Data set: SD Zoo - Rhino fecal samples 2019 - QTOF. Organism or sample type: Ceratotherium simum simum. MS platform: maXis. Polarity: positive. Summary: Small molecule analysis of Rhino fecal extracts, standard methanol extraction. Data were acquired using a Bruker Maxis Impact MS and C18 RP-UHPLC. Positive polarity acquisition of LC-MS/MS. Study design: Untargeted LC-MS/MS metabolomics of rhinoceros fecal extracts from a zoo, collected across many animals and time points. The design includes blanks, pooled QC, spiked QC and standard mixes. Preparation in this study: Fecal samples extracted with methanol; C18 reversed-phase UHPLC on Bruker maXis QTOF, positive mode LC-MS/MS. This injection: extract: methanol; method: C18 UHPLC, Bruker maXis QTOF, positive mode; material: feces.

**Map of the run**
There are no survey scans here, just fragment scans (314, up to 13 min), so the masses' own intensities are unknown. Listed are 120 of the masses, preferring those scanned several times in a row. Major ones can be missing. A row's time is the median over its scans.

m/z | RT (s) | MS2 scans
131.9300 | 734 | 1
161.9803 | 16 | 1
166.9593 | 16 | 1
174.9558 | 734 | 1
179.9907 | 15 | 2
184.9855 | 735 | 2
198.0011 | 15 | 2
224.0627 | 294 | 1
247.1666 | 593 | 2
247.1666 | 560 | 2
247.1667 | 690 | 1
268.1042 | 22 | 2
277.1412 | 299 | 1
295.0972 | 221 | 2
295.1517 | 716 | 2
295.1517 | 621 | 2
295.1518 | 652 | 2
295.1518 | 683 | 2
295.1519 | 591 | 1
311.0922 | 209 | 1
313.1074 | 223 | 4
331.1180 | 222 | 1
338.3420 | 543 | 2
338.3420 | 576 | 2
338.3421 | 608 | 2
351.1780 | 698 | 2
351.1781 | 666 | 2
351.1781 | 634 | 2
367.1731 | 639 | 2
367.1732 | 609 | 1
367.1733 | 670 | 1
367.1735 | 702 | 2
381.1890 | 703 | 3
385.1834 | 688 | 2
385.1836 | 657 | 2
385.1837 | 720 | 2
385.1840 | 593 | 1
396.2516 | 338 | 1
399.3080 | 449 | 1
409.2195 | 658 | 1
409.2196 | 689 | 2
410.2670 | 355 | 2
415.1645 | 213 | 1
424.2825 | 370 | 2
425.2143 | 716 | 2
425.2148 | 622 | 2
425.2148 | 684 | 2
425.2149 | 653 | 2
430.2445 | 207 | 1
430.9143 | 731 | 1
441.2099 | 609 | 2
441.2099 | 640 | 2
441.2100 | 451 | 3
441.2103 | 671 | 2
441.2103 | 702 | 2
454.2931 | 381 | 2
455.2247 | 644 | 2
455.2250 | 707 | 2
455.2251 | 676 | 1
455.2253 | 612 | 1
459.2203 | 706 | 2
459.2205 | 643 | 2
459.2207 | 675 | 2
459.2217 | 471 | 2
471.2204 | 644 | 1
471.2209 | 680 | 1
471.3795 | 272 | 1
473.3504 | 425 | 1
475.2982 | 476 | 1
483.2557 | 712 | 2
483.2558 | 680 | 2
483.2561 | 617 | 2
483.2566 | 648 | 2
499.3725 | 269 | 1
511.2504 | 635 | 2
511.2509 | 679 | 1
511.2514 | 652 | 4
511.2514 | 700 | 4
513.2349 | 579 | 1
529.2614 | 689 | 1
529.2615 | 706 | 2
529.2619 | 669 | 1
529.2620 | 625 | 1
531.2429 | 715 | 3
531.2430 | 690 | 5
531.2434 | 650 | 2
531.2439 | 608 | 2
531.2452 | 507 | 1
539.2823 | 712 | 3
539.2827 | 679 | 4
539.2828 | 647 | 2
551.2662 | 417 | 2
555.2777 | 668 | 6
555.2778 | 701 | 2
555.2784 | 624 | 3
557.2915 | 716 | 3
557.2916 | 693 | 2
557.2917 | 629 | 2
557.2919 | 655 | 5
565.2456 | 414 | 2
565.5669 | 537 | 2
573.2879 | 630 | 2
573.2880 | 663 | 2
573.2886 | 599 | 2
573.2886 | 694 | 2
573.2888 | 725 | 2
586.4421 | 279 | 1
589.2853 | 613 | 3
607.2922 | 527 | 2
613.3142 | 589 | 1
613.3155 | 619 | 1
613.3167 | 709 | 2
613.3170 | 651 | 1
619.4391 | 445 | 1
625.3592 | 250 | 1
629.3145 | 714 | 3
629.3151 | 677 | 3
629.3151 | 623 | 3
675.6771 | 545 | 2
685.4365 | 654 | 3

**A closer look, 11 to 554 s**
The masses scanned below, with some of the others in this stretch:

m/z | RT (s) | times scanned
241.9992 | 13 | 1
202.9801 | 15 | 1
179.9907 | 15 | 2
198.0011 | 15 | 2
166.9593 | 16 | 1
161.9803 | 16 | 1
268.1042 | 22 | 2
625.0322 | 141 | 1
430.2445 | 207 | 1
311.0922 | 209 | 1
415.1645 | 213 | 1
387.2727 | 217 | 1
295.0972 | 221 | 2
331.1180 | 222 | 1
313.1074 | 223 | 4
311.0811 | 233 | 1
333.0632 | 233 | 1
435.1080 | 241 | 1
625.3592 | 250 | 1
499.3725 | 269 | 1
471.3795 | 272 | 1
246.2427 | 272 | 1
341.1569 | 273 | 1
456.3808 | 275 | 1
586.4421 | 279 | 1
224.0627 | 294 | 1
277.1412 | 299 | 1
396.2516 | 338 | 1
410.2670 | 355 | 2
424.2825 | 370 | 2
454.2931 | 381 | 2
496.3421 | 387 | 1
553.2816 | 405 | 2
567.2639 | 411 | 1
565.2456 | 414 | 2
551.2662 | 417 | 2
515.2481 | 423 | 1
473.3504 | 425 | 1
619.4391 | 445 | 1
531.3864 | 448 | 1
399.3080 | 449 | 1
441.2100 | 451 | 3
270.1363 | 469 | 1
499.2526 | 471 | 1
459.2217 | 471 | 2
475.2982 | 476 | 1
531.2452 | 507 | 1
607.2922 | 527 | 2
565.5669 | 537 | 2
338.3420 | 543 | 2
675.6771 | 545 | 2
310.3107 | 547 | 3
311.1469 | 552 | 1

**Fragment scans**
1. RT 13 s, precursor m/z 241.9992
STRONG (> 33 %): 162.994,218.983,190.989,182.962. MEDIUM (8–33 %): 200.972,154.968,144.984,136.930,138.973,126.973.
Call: Likely inorganic or metal-containing ion. (p = 0.80)

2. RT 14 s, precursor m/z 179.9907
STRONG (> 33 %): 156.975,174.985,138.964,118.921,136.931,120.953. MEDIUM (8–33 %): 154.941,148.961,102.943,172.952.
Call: Likely inorganic or metal-containing ion. (p = 0.80)

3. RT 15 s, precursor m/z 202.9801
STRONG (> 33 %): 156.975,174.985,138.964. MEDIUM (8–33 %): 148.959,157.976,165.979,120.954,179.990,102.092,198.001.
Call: Likely inorganic or metal-containing ion. (p = 0.80)

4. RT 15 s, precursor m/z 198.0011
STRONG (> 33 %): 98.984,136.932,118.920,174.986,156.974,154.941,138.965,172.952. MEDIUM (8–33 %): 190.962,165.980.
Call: Likely inorganic or metal-containing ion. (p = 0.80)

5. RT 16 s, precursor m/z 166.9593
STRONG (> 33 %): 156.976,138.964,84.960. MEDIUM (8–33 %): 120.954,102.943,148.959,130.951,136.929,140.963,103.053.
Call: Likely inorganic or metal-containing ion. (p = 0.80)

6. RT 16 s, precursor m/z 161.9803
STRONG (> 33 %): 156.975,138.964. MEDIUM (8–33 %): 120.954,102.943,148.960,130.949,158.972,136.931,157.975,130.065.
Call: Likely inorganic or metal-containing ion. (p = 0.80)

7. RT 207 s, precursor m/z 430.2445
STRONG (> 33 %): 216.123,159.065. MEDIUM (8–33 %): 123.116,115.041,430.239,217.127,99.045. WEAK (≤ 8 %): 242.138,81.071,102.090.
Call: [M+H]+ of C21H35NO8, probably COC(=O)CCC(=O)OCCN1C(C)(C)CC(OC(=O)CCC(=O)OC)CC1(C)C. (p = 0.78). Likely class: Carboxylic acids and derivatives.
Structure candidates for C21H35NO8 [M+H]+, most likely first:
- COC(=O)CCC(=O)OCCN1C(C)(C)CC(OC(=O)CCC(=O)OC)CC1(C)C: 0.78
- not listed: 0.22
Peak assignments:
- 242.138 C12H20NO4+
- 216.123 C10H18NO4+
- 159.065 C7H11O4+ from *CCOC(=O)CCC(=O)OC
- 123.116 C9H15+
- 99.045 C5H7O2+
- 81.071 C6H9+

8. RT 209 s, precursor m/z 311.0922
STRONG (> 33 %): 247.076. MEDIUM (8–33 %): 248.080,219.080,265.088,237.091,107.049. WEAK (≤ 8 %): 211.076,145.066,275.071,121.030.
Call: Ion C18H15O5+, likely [M+H]+ of C18H14O5; structure open. (p = 0.87).
Peak assignments:
- 275.071 C18H11O3+ (2 H2O lost)
- 265.088 C17H13O3+ (CH2O2 lost)
- 247.076 C17H11O2+ (CH2O2 + H2O lost)
- 237.091 C16H13O2+ (C2H2O3 lost)
- 219.080 C16H11O+ (C2H4O4 lost)
- 211.076 C14H11O2+
- 145.066 C10H9O+
- 107.049 C7H7O+

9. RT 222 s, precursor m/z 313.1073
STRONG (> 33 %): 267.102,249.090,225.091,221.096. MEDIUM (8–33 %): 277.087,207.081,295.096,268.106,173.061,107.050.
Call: Ion C18H17O5+, likely [M+H]+ of C18H16O5; structure open. (p = 0.90).
Peak assignments:
- 295.096 C18H15O4+ (H2O lost)
- 277.087 C18H13O3+ (2 H2O lost)
- 267.102 C17H15O3+ (CH2O2 lost)
- 249.090 C17H13O2+ (CH2O2 + H2O lost)
- 225.091 C15H13O2+ (C3H4O3 lost)
- 221.096 C16H13O+ (C2H4O4 lost)
- 207.081 C15H11O+
- 173.061 C11H9O2+
- 107.050 C7H7O+

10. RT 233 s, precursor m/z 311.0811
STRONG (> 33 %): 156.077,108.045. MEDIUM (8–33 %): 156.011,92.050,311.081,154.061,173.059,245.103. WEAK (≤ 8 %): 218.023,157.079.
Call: [M+H]+ of C12H14N4O4S, probably Sulfadimethoxine, COc1cc(NS(=O)(=O)c2ccc(N)cc2)nc(OC)n1. (p = 0.79). Likely class: Benzene and substituted derivatives.
Structure candidates for C12H14N4O4S [M+H]+, most likely first:
- Sulfadimethoxine, COc1cc(NS(=O)(=O)c2ccc(N)cc2)nc(OC)n1: 0.79
- sulphamoprine, COc1cc(OC)nc(NS(=O)(=O)c2ccc(N)cc2)n1: 0.09
- Sulfadoxine, COc1ncnc(NS(=O)(=O)c2ccc(N)cc2)c1OC: 0.05
- not listed: 0.07
Peak assignments:
- 311.081 C12H15N4O4S+ (precursor)
- 245.103 C12H13N4O2+ (H2O2S lost)
- 218.023 C6H8N3O4S+ from *S(=O)(=O)Nc1cc(OC)nc(OC)n1
- 156.077 C6H10N3O2+ from *Nc1cc(OC)nc(OC)n1
- 156.011 C6H6NO2S+ from *S(=O)(=O)c1ccc(N)cc1
- 154.061 C6H8N3O2+ from *Nc1cc(OC)nc(OC)n1
- 108.045 C6H6NO+
- 92.050 C6H6N+ from *c1ccc(N)cc1

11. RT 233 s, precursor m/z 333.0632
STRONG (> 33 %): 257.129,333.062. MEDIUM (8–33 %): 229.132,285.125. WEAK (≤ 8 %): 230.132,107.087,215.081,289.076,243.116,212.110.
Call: Appears at about the same time as scan 10, and the two masses fit one molecule, C12H14N4O4S, as [M+H]+ there and [M+Na]+ here. The ion is then C12H14N4NaO4S+.

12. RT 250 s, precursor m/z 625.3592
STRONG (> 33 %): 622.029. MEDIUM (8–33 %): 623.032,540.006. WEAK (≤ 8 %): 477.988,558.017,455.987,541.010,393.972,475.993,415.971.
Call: Ion formula C34H49N4O7+; adduct and structure open. A better scan would help confirm this. Some main peaks are unassigned, so the spectrum may be mixed.

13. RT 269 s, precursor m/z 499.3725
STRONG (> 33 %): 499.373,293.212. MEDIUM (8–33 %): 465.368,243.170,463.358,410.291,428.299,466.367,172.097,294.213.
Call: Ion formula probably C27H51N2O6+.

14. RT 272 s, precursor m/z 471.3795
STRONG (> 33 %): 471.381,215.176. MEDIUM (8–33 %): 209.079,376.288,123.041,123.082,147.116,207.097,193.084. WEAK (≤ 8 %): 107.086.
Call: By mass alone: 107.086 C8H11+.

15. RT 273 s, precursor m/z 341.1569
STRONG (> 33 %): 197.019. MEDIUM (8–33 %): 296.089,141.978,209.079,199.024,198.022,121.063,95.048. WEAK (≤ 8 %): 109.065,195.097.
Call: Ion formula probably C15H26NaO7+. The call may need more than this one scan. Some main peaks are unassigned, so the spectrum may be mixed.

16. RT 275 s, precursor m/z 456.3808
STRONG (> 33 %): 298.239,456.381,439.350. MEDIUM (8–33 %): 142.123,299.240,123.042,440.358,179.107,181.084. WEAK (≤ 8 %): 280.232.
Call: Ion C25H50N3O4+, likely [M+H]+ of C25H49N3O4; structure open. (p = 0.83). Likely class: Fatty Acyls.
Peak assignments:
- 456.381 C25H50N3O4+ (precursor)
- 439.350 C25H47N2O4+ (NH3 lost)
- 298.239 C17H32NO3+
- 179.107 C11H15O2+
- 142.123 C8H16NO+

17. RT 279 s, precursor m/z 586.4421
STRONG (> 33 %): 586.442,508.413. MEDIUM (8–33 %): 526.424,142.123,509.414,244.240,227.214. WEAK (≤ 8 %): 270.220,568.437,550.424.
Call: Candidate ion formulas, none certain: C31H60N3O7+ 0.11. Precursor loses 2 H2O to 550.424, C2H4O2 to 526.424. By mass alone: 142.123 C8H16NO+.

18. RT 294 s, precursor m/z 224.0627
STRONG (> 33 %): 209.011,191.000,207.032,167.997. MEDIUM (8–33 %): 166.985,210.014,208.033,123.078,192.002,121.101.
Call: Likely metal adduct ion. (p = 0.54)

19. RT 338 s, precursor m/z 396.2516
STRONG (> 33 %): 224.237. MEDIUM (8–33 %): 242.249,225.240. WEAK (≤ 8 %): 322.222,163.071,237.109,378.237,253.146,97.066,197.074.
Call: Ion C18H39NO6P+, likely [M+H]+ of C18H38NO6P; structure open. (p = 0.78).
Peak assignments:
- 242.249 C15H32NO+
- 224.237 C15H30N+
- 97.066 C6H9O+

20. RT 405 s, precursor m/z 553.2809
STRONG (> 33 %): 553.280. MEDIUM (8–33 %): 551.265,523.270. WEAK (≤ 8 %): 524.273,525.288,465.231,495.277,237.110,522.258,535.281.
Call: Ion formula probably C30H42NaO8+. A better scan would help confirm this. (p = 0.65).
Peak assignments:
- 553.280 C30H42NaO8+ (precursor)
- 523.270 C29H40NaO7+ (CH2O lost)
- 495.277 C30H39O6+
- 465.231 C28H33O6+

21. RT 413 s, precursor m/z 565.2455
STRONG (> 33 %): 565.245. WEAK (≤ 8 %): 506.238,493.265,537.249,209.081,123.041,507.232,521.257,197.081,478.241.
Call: Ion formula probably C33H33N4O5+. (p = 0.80). Likely class: Tetrapyrroles and derivatives.
Structure candidates for C33H32N4O5 [M+H]+, most likely first:
- C=CC1=C(C)c2nc1cc1[nH]c(cc3nc(cc4[nH]c([o+]2)c(C=C)c4C)C(C)=C3CCC(=O)O)c(CCC(=O)[O-])c1C: 0.20
- C=CC1=C(C)C2=NC1=Cc1[nH]c(c(CCC(=O)O)c1C)C=C1N=C(C=C3N=C(O2)C(C=C)=C3C)C(C)=C1CCC(=O)O: 0.08
- C=Cc1c(C)c2cc3nc(c4c5nc(cc6[nH]c(cc1[nH]2)c(C)c6CC)C(C)=C5C(=O)OC(=O)C4)C(CCC(=O)O)C3: 0.05
- not listed: 0.67
Peak assignments:
- 565.245 C33H33N4O5+ (precursor)
- 537.249 C32H33N4O4+ (CO lost)
- 521.257 C32H33N4O3+ (CO2 lost)
- 507.232 C32H31N2O4+ (CH2N2O lost)
- 478.241 C32H32NO3+ (CHN3O2 lost)

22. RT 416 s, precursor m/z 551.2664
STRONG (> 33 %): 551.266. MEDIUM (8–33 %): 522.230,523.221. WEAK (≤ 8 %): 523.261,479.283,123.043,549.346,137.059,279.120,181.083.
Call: Ion formula probably C33H35N4O4+. (p = 0.72). Likely class: Tetrapyrroles and derivatives. A better scan would help confirm this.
Structure candidates for C33H34N4O4 [M+H]+, most likely first:
- CCCC1=C(C)c2cc3nc(cc4[nH]c(cc5[nH]c6c(c1n2)C(=O)OC(=O)c6c5C)C(CC)C4C)C(C(C)=O)=C3C: 0.12
- CCC1=C(C)C2=NC1=CC1=NC3=C(C(=O)OC(=O)C3=C1C)C1=NC(=CC3=NC(=C2)C(CC)=C3C)C(C)C1CCCO (in silico): 0.03
- not listed: 0.85
Peak assignments:
- 551.266 C33H35N4O4+ (precursor)
- 479.283 C31H35N4O+ (C2O3 lost)

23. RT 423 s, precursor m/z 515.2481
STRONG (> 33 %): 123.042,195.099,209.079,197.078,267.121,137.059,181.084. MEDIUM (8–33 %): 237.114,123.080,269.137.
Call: Ion formula probably C23H40NaO11+. A better scan would help confirm this. (p = 0.68).
Peak assignments:
- 123.080 C8H11O+

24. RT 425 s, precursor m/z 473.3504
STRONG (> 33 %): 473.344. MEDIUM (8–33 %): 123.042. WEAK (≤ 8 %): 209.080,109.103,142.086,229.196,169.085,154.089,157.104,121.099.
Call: Unknown.

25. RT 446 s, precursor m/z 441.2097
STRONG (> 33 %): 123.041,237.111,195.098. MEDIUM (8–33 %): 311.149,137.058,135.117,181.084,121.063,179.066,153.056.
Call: Ion C20H34NaO9+, likely [M+Na]+ of C20H34O9; structure open. A better scan would help confirm this. (p = 0.72).
Peak assignments:
- 153.056 C8H9O3+
- 135.117 C10H15+

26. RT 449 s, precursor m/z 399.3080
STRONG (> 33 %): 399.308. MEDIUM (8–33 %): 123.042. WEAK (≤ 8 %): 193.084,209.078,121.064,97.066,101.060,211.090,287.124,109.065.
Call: By mass alone: 97.066 C6H9O+.

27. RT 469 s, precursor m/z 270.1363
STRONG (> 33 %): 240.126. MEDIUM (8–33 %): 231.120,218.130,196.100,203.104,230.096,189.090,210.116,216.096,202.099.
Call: Precursor loses CH2O to 240.126, C2H4O2 to 210.116.

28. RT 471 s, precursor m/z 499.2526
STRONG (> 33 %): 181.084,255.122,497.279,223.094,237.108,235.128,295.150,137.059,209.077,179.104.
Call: No confident match or formula.

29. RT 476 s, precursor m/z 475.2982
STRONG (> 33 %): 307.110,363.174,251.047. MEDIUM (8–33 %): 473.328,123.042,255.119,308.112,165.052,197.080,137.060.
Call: Tentatively bis(2,4-ditert-butylphenyl) hydrogen phosphate, CC(C)(C)c1ccc(OP(=O)(O)Oc2ccc(C(C)(C)C)cc2C(C)(C)C)c(C(C)(C)C)c1 (C28H43O4P, [M+H]+). (p = 0.65). Likely class: Organic phosphoric acids and derivatives.
Structure candidates for C28H43O4P [M+H]+, most likely first:
- bis(2,4-ditert-butylphenyl) hydrogen phosphate, CC(C)(C)c1ccc(OP(=O)(O)Oc2ccc(C(C)(C)C)cc2C(C)(C)C)c(C(C)(C)C)c1: 0.65
- not listed: 0.35
Peak assignments:
- 363.174 C20H28O4P+
- 307.110 C16H20O4P+

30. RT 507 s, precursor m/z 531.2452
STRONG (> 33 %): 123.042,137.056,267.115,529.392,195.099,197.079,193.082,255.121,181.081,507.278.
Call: Ion formula C25H39O12+; adduct and structure open. A better scan would help confirm this. Some main peaks are unassigned, so the spectrum may be mixed.

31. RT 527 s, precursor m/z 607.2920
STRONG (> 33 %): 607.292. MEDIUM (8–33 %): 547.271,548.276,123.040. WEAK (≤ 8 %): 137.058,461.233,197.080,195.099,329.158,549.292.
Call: Ion formula probably C36H39N4O5+. A better scan would help confirm this. (p = 0.76).
Peak assignments:
- 607.292 C36H39N4O5+ (precursor)
- 547.271 C34H35N4O3+ (C2H4O2 lost)

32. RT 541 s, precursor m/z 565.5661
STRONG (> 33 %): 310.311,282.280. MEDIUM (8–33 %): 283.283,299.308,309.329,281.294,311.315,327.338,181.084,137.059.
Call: Ion formula probably C36H73N2O2+. (p = 0.66).
Structure candidates for C36H72N2O2 [M+H]+, most likely first:
- N-[2-(hexadecanoylamino)ethyl]octadecanamide, CCCCCCCCCCCCCCCCCC(=O)NCCNC(=O)CCCCCCCCCCCCCCC: 0.31
- N-[4-(hexadecanoylamino)butyl]hexadecanamide, CCCCCCCCCCCCCCCC(=O)NCCCCNC(=O)CCCCCCCCCCCCCCC: 0.09
- not listed: 0.60
Peak assignments:
- 327.338 C20H43N2O+
- 310.311 C20H40NO+
- 309.329 C20H41N2+
- 299.308 C18H39N2O+
- 282.280 C18H36NO+
- 281.294 C18H37N2+

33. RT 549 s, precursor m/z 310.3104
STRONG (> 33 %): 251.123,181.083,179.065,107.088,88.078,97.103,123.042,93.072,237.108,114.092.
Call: Ion formula probably C20H40NO+. A better scan would help confirm this. Some main peaks are unassigned, so the spectrum may be mixed.

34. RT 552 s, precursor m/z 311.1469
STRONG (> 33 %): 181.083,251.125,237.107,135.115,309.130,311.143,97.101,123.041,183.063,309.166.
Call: Precursor loses C2H4O2 to 251.125, C6H8O6 to 135.115. By mass alone: 97.101 C7H13+.

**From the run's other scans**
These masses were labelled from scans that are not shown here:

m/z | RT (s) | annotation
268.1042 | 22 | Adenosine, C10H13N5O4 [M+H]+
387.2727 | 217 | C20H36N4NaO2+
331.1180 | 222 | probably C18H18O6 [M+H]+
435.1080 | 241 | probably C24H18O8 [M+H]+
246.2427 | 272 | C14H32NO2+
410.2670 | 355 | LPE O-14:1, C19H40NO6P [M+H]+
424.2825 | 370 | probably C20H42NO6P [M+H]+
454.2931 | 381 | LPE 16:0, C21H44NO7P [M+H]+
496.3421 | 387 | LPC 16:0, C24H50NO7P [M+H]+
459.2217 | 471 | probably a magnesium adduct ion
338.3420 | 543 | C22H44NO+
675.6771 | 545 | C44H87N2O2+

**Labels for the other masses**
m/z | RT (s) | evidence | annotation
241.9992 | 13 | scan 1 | probably an inorganic or metal-containing ion
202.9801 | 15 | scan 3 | probably an inorganic or metal-containing ion
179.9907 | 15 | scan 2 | probably an inorganic or metal-containing ion
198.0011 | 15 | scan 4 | probably an inorganic or metal-containing ion
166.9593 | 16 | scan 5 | probably an inorganic or metal-containing ion
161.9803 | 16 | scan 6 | probably an inorganic or metal-containing ion
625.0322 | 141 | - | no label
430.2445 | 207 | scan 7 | likely COC(=O)CCC(=O)OCCN1C(C)(C)CC(OC(=O)CCC(=O)OC)CC1(C)C, C21H35NO8 [M+H]+, usually a lab contaminant
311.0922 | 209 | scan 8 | probably C18H14O5 [M+H]+
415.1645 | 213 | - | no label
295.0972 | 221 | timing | probably [M+H-2H2O]+ of the molecule that gives 331.1180 (C18H18O6)
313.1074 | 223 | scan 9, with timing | probably [M+H-H2O]+ of the molecule that gives 331.1180 (C18H18O6)
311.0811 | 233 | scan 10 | likely Sulfadimethoxine, C12H14N4O4S [M+H]+, often an added standard
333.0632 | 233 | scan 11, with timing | probably [M+Na]+ of the molecule that gives 311.0811 (likely Sulfadimethoxine), often an added standard
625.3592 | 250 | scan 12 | probably C34H49N4O7+ (the spectrum may be mixed)
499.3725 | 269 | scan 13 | tentatively C27H51N2O6+
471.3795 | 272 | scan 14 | no label
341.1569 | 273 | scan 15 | tentatively C15H26NaO7+ (the spectrum may be mixed)
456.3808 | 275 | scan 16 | probably C25H49N3O4 [M+H]+
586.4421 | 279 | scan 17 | no label
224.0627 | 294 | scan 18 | probably a metal adduct ion
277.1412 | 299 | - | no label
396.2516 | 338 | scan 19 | probably C18H38NO6P [M+H]+
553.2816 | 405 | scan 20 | tentatively C30H42NaO8+
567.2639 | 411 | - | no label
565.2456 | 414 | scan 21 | tentatively C33H33N4O5+
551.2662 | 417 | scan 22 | tentatively C33H35N4O4+
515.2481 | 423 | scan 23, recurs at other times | tentatively C23H40NaO11+ (perhaps background, or a peak's tail)
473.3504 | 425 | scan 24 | no label
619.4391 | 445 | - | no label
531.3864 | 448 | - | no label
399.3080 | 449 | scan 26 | no label
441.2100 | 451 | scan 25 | probably C20H34O9 [M+Na]+
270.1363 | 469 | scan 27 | no label
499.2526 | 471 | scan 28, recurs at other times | no label (perhaps background, or a peak's tail)
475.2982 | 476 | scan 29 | tentatively bis(2,4-ditert-butylphenyl) hydrogen phosphate, C28H43O4P [M+H]+, usually a lab contaminant
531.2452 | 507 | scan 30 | probably C25H39O12+ (the spectrum may be mixed)
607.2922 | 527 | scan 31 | tentatively C36H39N4O5+
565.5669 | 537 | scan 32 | tentatively C36H73N2O2+
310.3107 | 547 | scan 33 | tentatively C20H40NO+ (the spectrum may be mixed)
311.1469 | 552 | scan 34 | no label

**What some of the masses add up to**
- At 222 s, 3 masses probably come from one molecule, C18H18O6: 331.1180 [M+H]+, 313.1074 [M+H-H2O]+ and 295.0972 [M+H-2H2O]+.
- At 233 s, 2 masses probably come from one molecule, likely Sulfadimethoxine (C12H14N4O4S), often an added standard: 311.0811 [M+H]+ and 333.0632 [M+Na]+.